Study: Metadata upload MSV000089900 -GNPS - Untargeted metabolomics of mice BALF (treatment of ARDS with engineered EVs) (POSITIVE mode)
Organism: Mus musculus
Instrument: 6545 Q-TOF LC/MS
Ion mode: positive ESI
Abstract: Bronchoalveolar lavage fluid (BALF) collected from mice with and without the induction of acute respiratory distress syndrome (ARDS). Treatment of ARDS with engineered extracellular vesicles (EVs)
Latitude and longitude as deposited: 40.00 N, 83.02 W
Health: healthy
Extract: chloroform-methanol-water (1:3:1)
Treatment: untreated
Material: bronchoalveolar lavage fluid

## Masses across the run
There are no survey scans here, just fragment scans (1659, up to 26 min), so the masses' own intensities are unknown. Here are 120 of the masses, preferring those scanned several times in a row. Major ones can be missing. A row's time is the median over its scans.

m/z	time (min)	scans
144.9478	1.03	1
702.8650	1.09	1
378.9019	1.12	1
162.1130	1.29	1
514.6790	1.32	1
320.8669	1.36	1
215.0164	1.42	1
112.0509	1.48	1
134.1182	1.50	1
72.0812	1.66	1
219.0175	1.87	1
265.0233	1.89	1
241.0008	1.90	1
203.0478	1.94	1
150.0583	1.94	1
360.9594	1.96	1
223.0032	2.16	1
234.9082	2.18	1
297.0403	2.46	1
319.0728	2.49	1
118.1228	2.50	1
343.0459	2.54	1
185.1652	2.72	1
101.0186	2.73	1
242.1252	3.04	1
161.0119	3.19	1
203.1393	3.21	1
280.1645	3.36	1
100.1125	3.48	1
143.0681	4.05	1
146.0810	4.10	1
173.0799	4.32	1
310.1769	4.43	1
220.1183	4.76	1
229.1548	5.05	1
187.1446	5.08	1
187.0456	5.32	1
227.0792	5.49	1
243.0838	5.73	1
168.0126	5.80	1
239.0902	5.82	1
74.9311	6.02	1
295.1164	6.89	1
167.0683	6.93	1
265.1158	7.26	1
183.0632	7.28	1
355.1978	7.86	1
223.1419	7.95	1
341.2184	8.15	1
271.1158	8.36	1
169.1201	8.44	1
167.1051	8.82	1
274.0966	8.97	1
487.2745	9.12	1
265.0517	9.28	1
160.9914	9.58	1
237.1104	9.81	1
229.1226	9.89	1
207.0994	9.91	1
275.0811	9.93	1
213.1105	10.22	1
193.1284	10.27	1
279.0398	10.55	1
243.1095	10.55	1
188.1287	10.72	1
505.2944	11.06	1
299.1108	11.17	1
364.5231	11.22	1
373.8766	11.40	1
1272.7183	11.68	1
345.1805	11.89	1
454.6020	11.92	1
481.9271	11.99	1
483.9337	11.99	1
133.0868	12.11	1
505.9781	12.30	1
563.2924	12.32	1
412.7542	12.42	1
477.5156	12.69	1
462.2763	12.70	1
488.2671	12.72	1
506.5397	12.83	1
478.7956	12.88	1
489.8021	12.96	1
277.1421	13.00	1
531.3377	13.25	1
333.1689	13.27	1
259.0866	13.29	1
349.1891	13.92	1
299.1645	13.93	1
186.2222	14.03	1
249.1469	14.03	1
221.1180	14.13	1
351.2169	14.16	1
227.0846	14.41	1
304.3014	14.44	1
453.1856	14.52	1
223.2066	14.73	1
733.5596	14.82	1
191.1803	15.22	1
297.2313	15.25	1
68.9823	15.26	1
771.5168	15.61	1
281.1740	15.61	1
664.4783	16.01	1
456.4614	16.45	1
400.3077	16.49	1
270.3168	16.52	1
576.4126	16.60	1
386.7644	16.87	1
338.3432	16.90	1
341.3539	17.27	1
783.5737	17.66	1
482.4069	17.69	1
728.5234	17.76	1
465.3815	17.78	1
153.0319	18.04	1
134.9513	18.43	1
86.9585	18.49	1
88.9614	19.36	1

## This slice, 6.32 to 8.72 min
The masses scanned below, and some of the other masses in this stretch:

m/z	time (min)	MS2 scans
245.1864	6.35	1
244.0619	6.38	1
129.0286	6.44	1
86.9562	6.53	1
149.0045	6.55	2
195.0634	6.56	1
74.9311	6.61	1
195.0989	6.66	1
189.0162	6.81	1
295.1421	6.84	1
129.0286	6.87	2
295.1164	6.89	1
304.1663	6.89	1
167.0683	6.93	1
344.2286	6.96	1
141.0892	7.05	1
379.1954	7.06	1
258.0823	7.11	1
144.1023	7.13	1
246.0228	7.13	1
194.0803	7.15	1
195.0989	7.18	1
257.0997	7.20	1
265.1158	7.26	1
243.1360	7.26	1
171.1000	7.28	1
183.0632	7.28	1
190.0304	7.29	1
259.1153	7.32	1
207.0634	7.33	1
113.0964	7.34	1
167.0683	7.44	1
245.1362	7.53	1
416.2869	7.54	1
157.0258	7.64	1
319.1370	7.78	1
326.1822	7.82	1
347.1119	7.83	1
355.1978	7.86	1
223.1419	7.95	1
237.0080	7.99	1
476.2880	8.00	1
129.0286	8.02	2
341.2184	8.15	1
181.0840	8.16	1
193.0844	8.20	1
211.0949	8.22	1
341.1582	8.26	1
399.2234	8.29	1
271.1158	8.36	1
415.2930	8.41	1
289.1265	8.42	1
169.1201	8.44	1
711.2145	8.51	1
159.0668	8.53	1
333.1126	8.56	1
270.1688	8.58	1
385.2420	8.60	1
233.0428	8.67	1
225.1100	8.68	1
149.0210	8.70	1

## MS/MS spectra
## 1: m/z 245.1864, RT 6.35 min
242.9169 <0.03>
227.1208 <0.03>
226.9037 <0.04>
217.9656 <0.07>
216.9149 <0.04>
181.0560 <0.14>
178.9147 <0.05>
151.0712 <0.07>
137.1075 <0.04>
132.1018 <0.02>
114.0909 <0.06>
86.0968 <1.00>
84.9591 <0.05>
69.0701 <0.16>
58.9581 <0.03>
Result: Best ion formula, uncertain: C12H25N2O3+. The call may need more than this one scan. Estimated probability 0.57.
Candidates for C12H24N2O3 [M+H]+, with the chance of each: Leucylleucine, CC(C)CC(N)C(=O)NC(CC(C)C)C(=O)O 0.11 | something else 0.89
Fragment ions: 114.0909: C6H12NO+ | 86.0968: C5H12N+ | 69.0701: C5H9+

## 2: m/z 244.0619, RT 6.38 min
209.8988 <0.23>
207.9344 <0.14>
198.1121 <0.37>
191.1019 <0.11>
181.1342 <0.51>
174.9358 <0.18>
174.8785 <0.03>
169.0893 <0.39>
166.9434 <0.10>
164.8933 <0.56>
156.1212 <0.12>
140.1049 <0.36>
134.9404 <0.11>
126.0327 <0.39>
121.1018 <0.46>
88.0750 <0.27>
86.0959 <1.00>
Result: Unknown.

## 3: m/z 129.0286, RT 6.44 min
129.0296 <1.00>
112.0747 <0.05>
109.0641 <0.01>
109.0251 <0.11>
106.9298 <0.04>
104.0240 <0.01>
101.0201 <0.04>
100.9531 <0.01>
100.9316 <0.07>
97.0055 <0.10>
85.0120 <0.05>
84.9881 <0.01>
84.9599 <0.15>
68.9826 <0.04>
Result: Likely inorganic or metal-containing ion. A better scan would help confirm this. Estimated probability 0.72.

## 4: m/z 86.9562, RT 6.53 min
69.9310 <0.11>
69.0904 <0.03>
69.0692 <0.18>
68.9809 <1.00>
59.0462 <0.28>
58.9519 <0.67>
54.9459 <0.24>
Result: Likely inorganic or metal-containing ion. Estimated probability 0.80.

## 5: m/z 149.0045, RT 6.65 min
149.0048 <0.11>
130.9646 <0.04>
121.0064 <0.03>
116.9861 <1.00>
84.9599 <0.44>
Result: Likely inorganic or metal-containing ion. Estimated probability 0.80.

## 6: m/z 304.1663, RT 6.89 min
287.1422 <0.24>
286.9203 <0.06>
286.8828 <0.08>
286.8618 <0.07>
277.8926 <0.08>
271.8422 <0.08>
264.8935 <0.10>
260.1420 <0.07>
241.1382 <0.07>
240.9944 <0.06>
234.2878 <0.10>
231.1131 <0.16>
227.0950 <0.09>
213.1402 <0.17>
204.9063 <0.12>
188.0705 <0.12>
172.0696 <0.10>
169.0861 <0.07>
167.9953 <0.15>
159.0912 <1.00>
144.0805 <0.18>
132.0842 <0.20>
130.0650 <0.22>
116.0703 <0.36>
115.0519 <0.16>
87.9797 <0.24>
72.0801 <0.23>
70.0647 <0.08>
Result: C16H22N3O3+; most likely C16H21N3O3 as [M+H]+. No structure assigned. Estimated probability 0.81.
Candidates for C16H21N3O3 [M+H]+, with the chance of each: tryptophylvaline, CC(C)C(NC(=O)C(N)Cc1c[nH]c2ccccc12)C(=O)O 0.15 | 2-(2-aminopentanoylamino)-3-(1H-indol-3-yl)propanoic acid, CCCC(N)C(=O)NC(Cc1c[nH]c2ccccc12)C(=O)O 0.10 | COC(=O)C(C)(C)NC(=O)C(N)Cc1c[nH]c2ccccc12 (in silico) 0.05 | Val-trp, CC(C)C(N)C(=O)NC(Cc1c[nH]c2ccccc12)C(=O)O 0.05 | something else 0.65
Fragment ions: 231.1131: C13H15N2O2+ loss of C3H7NO | 213.1402: C14H17N2+ loss of C2H5NO3 | 188.0705: C11H10NO2+ | 169.0861: C9H13O3+ | 159.0912: C10H11N2+ | 144.0805: C10H10N+ | 130.0650: C9H8N+ | 116.0703: C5H10NO2+ | 72.0801: C4H10N+ | 70.0647: C4H8N+

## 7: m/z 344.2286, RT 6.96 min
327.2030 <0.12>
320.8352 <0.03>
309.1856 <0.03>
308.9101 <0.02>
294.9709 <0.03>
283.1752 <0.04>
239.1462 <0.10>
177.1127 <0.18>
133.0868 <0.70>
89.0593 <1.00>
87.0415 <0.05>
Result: [M+NH4]+ of C14H30O8: heptaethylene glycol, OCCOCCOCCOCCOCCOCCOCCO. Estimated probability 0.95.
Candidates for C14H30O8 [M+NH4]+, with the chance of each: heptaethylene glycol, OCCOCCOCCOCCOCCOCCOCCO 0.95 | something else 0.05
Fragment ions: 327.2030: C14H31O8+ loss of NH3 | 177.1127: C8H17O4+ (piece *CCOCCOCCOCCO) | 133.0868: C6H13O3+ (piece *CCOCCOCCO) | 89.0593: C4H9O2+ (piece *CCOCCO)

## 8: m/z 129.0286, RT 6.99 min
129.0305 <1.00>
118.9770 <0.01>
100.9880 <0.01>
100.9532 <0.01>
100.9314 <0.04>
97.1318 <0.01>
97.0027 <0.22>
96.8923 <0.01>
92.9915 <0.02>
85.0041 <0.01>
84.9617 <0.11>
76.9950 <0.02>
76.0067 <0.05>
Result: Likely inorganic or metal-containing ion. A better scan would help confirm this. Estimated probability 0.73.

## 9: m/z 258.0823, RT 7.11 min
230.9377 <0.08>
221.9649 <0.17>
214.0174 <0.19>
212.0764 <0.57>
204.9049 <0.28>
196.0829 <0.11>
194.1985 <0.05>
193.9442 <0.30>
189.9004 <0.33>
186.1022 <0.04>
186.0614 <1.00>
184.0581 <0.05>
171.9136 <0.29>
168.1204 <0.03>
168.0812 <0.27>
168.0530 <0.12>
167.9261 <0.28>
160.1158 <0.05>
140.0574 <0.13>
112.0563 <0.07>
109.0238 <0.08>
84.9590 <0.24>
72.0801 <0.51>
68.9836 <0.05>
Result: Mass differences fit CH2O2 to 212.0764.

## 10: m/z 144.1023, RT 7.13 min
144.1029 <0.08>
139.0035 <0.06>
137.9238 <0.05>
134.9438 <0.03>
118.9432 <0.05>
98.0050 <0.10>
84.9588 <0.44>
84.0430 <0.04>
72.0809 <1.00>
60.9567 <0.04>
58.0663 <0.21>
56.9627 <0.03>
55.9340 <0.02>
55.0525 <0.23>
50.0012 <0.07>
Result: The ion is C7H14NO2+. Estimated probability 0.98.
Fragment ions: 144.1029: C7H14NO2+ precursor | 72.0809: C4H10N+ loss of C3H4O2 | 58.0663: C3H8N+ loss of C4H6O2

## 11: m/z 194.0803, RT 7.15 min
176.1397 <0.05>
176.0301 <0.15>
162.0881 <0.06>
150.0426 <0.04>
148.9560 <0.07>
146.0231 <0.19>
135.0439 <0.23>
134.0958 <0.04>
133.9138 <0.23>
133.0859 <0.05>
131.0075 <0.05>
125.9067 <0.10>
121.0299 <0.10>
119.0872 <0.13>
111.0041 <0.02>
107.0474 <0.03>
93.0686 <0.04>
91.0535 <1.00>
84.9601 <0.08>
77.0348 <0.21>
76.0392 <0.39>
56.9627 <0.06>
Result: C10H12NO3+; most likely C10H11NO3 as [M+H]+. No structure assigned. Estimated probability 0.82.
Candidates for C10H11NO3 [M+H]+, with the chance of each: Phenylacetylglycine, O=C(O)CNC(=O)Cc1ccccc1 0.33 | something else 0.67
Fragment ions: 135.0439: C8H7O2+ loss of C2H5NO | 93.0686: C7H9+ | 91.0535: C7H7+ | 76.0392: C2H6NO2+

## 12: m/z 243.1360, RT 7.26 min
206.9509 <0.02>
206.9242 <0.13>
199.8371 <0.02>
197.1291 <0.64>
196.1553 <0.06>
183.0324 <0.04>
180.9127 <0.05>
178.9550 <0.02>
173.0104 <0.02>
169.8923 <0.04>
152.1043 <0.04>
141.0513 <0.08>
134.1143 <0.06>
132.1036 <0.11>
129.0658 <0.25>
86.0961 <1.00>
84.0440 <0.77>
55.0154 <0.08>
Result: Mass differences fit CH2O2 to 197.1291. Ranked ion formulas (unconfirmed): C11H19N2O4+ 0.58. If right, neutral C11H18N2O4, [M+H]+. Under C11H19N2O4+: peaks explained: 197.1291 C10H17N2O2+, 129.0658 C5H9N2O2+, 86.0961 C5H12N+, 84.0440 C4H6NO+. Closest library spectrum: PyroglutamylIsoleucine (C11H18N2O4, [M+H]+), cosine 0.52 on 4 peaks; too weak to name it.

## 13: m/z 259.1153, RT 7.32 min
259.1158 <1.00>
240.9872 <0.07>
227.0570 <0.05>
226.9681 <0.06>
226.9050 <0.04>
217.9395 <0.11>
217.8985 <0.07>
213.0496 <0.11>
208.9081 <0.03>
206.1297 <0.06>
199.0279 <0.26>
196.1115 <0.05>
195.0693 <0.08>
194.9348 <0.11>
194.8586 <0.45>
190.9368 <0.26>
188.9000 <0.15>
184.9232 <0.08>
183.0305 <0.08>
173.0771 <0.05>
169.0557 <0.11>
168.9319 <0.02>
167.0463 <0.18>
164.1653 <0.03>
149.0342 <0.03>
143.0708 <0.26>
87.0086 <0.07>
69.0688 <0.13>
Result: No confident match or formula.

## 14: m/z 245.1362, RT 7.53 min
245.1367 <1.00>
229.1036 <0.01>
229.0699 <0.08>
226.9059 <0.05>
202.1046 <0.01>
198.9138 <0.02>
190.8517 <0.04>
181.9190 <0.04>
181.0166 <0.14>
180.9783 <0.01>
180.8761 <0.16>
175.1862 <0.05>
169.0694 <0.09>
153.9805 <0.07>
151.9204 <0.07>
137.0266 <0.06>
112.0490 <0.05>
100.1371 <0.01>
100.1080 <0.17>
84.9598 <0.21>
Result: Best ion formula, uncertain: C10H22NaO5+. Another ion of the same compound would help confirm this.

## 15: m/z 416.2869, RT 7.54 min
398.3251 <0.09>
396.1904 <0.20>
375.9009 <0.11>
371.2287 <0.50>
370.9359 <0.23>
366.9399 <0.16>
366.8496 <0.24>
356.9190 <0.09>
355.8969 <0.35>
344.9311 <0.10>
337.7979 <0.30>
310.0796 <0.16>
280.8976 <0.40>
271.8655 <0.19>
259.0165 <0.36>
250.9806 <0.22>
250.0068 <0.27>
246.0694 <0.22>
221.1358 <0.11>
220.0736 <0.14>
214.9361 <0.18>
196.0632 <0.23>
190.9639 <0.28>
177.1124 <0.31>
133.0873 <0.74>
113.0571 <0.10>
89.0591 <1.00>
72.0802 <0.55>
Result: Mass differences fit C2H7N to 371.2287.

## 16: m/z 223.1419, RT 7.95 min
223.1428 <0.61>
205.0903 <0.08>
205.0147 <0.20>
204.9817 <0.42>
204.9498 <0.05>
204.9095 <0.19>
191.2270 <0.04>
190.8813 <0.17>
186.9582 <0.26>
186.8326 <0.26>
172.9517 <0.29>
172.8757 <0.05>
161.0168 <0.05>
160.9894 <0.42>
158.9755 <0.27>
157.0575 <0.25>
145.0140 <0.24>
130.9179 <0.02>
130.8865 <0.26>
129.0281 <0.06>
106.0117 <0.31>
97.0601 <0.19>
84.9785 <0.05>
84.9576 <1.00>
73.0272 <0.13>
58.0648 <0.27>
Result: Unassigned.

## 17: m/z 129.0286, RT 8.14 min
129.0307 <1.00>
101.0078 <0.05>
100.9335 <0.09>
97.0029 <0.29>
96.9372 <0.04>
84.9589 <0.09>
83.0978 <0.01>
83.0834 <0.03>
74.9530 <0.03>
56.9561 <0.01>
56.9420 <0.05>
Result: Likely inorganic or metal-containing ion. Estimated probability 0.80.

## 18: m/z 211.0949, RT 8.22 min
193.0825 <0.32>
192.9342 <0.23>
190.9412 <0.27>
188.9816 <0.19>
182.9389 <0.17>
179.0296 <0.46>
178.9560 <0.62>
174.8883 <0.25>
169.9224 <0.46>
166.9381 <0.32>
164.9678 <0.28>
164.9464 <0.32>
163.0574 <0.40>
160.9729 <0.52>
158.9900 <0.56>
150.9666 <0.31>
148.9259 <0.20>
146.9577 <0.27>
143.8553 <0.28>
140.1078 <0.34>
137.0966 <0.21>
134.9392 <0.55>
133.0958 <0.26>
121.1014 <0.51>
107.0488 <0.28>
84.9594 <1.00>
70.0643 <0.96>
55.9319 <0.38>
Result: No confident match or formula.

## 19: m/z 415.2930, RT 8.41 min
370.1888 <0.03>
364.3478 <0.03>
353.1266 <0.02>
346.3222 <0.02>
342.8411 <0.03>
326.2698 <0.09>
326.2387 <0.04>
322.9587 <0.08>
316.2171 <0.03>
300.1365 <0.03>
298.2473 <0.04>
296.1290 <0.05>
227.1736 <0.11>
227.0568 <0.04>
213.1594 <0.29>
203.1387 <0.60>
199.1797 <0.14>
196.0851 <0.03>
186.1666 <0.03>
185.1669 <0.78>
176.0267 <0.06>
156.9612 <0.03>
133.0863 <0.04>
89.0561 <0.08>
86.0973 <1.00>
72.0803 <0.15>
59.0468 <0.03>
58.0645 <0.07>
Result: C20H39N4O5+; most likely C20H38N4O5 as [M+H]+. No structure assigned. Estimated probability 0.95.
Fragment ions: 326.2698: C19H36NO3+ loss of CH3N3O2 | 227.1736: C12H23N2O2+ | 213.1594: C11H21N2O2+ | 203.1387: C9H19N2O3+ | 199.1797: C11H23N2O+ | 86.0973: C5H12N+ | 72.0803: C4H10N+ | 58.0645: C3H8N+

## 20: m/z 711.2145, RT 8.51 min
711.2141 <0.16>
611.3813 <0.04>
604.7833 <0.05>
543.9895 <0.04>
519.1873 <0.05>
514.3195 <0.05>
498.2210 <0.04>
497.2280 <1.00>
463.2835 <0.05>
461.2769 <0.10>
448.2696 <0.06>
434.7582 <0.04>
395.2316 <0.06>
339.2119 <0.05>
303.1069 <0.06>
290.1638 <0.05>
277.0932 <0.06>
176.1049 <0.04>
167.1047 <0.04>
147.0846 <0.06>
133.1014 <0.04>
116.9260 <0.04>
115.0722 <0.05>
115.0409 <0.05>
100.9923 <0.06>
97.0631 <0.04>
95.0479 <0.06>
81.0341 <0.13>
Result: Unassigned.

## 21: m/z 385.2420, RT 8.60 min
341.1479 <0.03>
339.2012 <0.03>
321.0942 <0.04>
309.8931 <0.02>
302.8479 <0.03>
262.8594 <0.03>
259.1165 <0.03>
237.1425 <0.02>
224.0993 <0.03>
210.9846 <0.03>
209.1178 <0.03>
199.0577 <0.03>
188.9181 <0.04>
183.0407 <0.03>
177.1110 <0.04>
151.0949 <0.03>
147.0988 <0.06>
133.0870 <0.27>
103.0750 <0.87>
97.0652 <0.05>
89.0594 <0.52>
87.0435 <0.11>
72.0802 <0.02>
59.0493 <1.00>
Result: Tentatively COCCOCCOCCOCCOCCOCCOCCOCCO (C17H36O9, [M+H]+). Estimated probability 0.69. Class: Organooxygen compounds.
Candidates for C17H36O9 [M+H]+, with the chance of each: COCCOCCOCCOCCOCCOCCOCCOCCO 0.69 | something else 0.31
Fragment ions: 177.1110: C8H17O4+ | 133.0870: C6H13O3+ | 103.0750: C5H11O2+ | 97.0652: C6H9O+ | 89.0594: C4H9O2+ | 87.0435: C4H7O2+ | 59.0493: C3H7O+

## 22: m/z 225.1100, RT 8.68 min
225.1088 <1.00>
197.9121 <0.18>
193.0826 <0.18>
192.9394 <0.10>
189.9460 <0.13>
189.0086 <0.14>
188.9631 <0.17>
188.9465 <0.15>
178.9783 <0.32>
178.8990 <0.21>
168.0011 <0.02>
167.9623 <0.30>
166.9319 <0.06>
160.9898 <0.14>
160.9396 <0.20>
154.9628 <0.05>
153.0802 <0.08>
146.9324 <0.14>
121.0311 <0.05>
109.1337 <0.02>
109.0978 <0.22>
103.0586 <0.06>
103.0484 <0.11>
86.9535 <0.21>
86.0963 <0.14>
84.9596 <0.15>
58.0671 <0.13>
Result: Mass differences fit CH4O to 193.0826.

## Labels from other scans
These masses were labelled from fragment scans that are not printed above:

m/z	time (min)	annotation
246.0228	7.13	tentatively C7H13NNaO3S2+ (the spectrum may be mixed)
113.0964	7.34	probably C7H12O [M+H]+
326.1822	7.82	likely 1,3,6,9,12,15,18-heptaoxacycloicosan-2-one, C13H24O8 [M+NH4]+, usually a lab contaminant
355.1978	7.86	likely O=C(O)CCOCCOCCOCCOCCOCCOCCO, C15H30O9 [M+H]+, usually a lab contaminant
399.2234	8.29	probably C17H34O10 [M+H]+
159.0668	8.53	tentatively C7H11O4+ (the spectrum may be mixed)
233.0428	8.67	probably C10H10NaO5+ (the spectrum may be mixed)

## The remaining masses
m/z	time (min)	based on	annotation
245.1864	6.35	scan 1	tentatively C12H25N2O3+
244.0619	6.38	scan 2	not assigned
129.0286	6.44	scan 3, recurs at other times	probably an inorganic or metal-containing ion (perhaps background, or a peak's tail)
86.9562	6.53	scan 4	probably an inorganic or metal-containing ion
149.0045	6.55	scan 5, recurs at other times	probably an inorganic or metal-containing ion (perhaps background, or a peak's tail)
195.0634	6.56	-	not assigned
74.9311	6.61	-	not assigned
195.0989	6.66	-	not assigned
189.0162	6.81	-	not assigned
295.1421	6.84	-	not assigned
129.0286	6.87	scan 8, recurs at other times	probably an inorganic or metal-containing ion (perhaps background, or a peak's tail)
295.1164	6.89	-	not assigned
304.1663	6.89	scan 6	probably C16H21N3O3 [M+H]+
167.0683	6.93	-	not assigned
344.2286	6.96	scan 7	heptaethylene glycol, C14H30O8 [M+NH4]+, usually a lab contaminant
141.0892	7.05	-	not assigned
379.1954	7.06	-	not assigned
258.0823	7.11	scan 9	not assigned
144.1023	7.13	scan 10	C7H14NO2+
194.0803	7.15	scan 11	probably C10H11NO3 [M+H]+
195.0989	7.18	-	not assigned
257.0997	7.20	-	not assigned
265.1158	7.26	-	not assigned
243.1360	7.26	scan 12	not assigned
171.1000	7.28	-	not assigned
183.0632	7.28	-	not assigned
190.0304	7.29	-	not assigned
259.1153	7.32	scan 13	not assigned
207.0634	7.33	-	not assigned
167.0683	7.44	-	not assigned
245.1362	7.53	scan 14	tentatively C10H22NaO5+
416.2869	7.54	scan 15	not assigned
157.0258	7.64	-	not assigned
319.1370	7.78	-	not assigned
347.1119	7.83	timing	probably [M+K]+ of the molecule that gives 326.1822 (likely 1,3,6,9,12,15,18-heptaoxacycloicosan-2-one), usually a lab contaminant
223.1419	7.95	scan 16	not assigned
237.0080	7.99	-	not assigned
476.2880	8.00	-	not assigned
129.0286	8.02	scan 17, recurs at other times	probably an inorganic or metal-containing ion (perhaps background, or a peak's tail)
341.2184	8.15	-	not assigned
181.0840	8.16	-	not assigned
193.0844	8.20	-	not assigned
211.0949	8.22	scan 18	not assigned
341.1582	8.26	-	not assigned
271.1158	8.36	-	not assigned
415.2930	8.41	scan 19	probably C20H38N4O5 [M+H]+
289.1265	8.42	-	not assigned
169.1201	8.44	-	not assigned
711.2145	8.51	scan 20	not assigned
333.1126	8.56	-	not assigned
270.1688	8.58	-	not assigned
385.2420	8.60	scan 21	tentatively COCCOCCOCCOCCOCCOCCOCCOCCO, C17H36O9 [M+H]+, usually a lab contaminant
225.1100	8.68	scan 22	not assigned
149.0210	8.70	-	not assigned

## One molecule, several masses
- At 7.82 min, 2 masses probably come from one molecule, likely 1,3,6,9,12,15,18-heptaoxacycloicosan-2-one (C13H24O8), usually a lab contaminant: 326.1822 [M+NH4]+ and 347.1119 [M+K]+.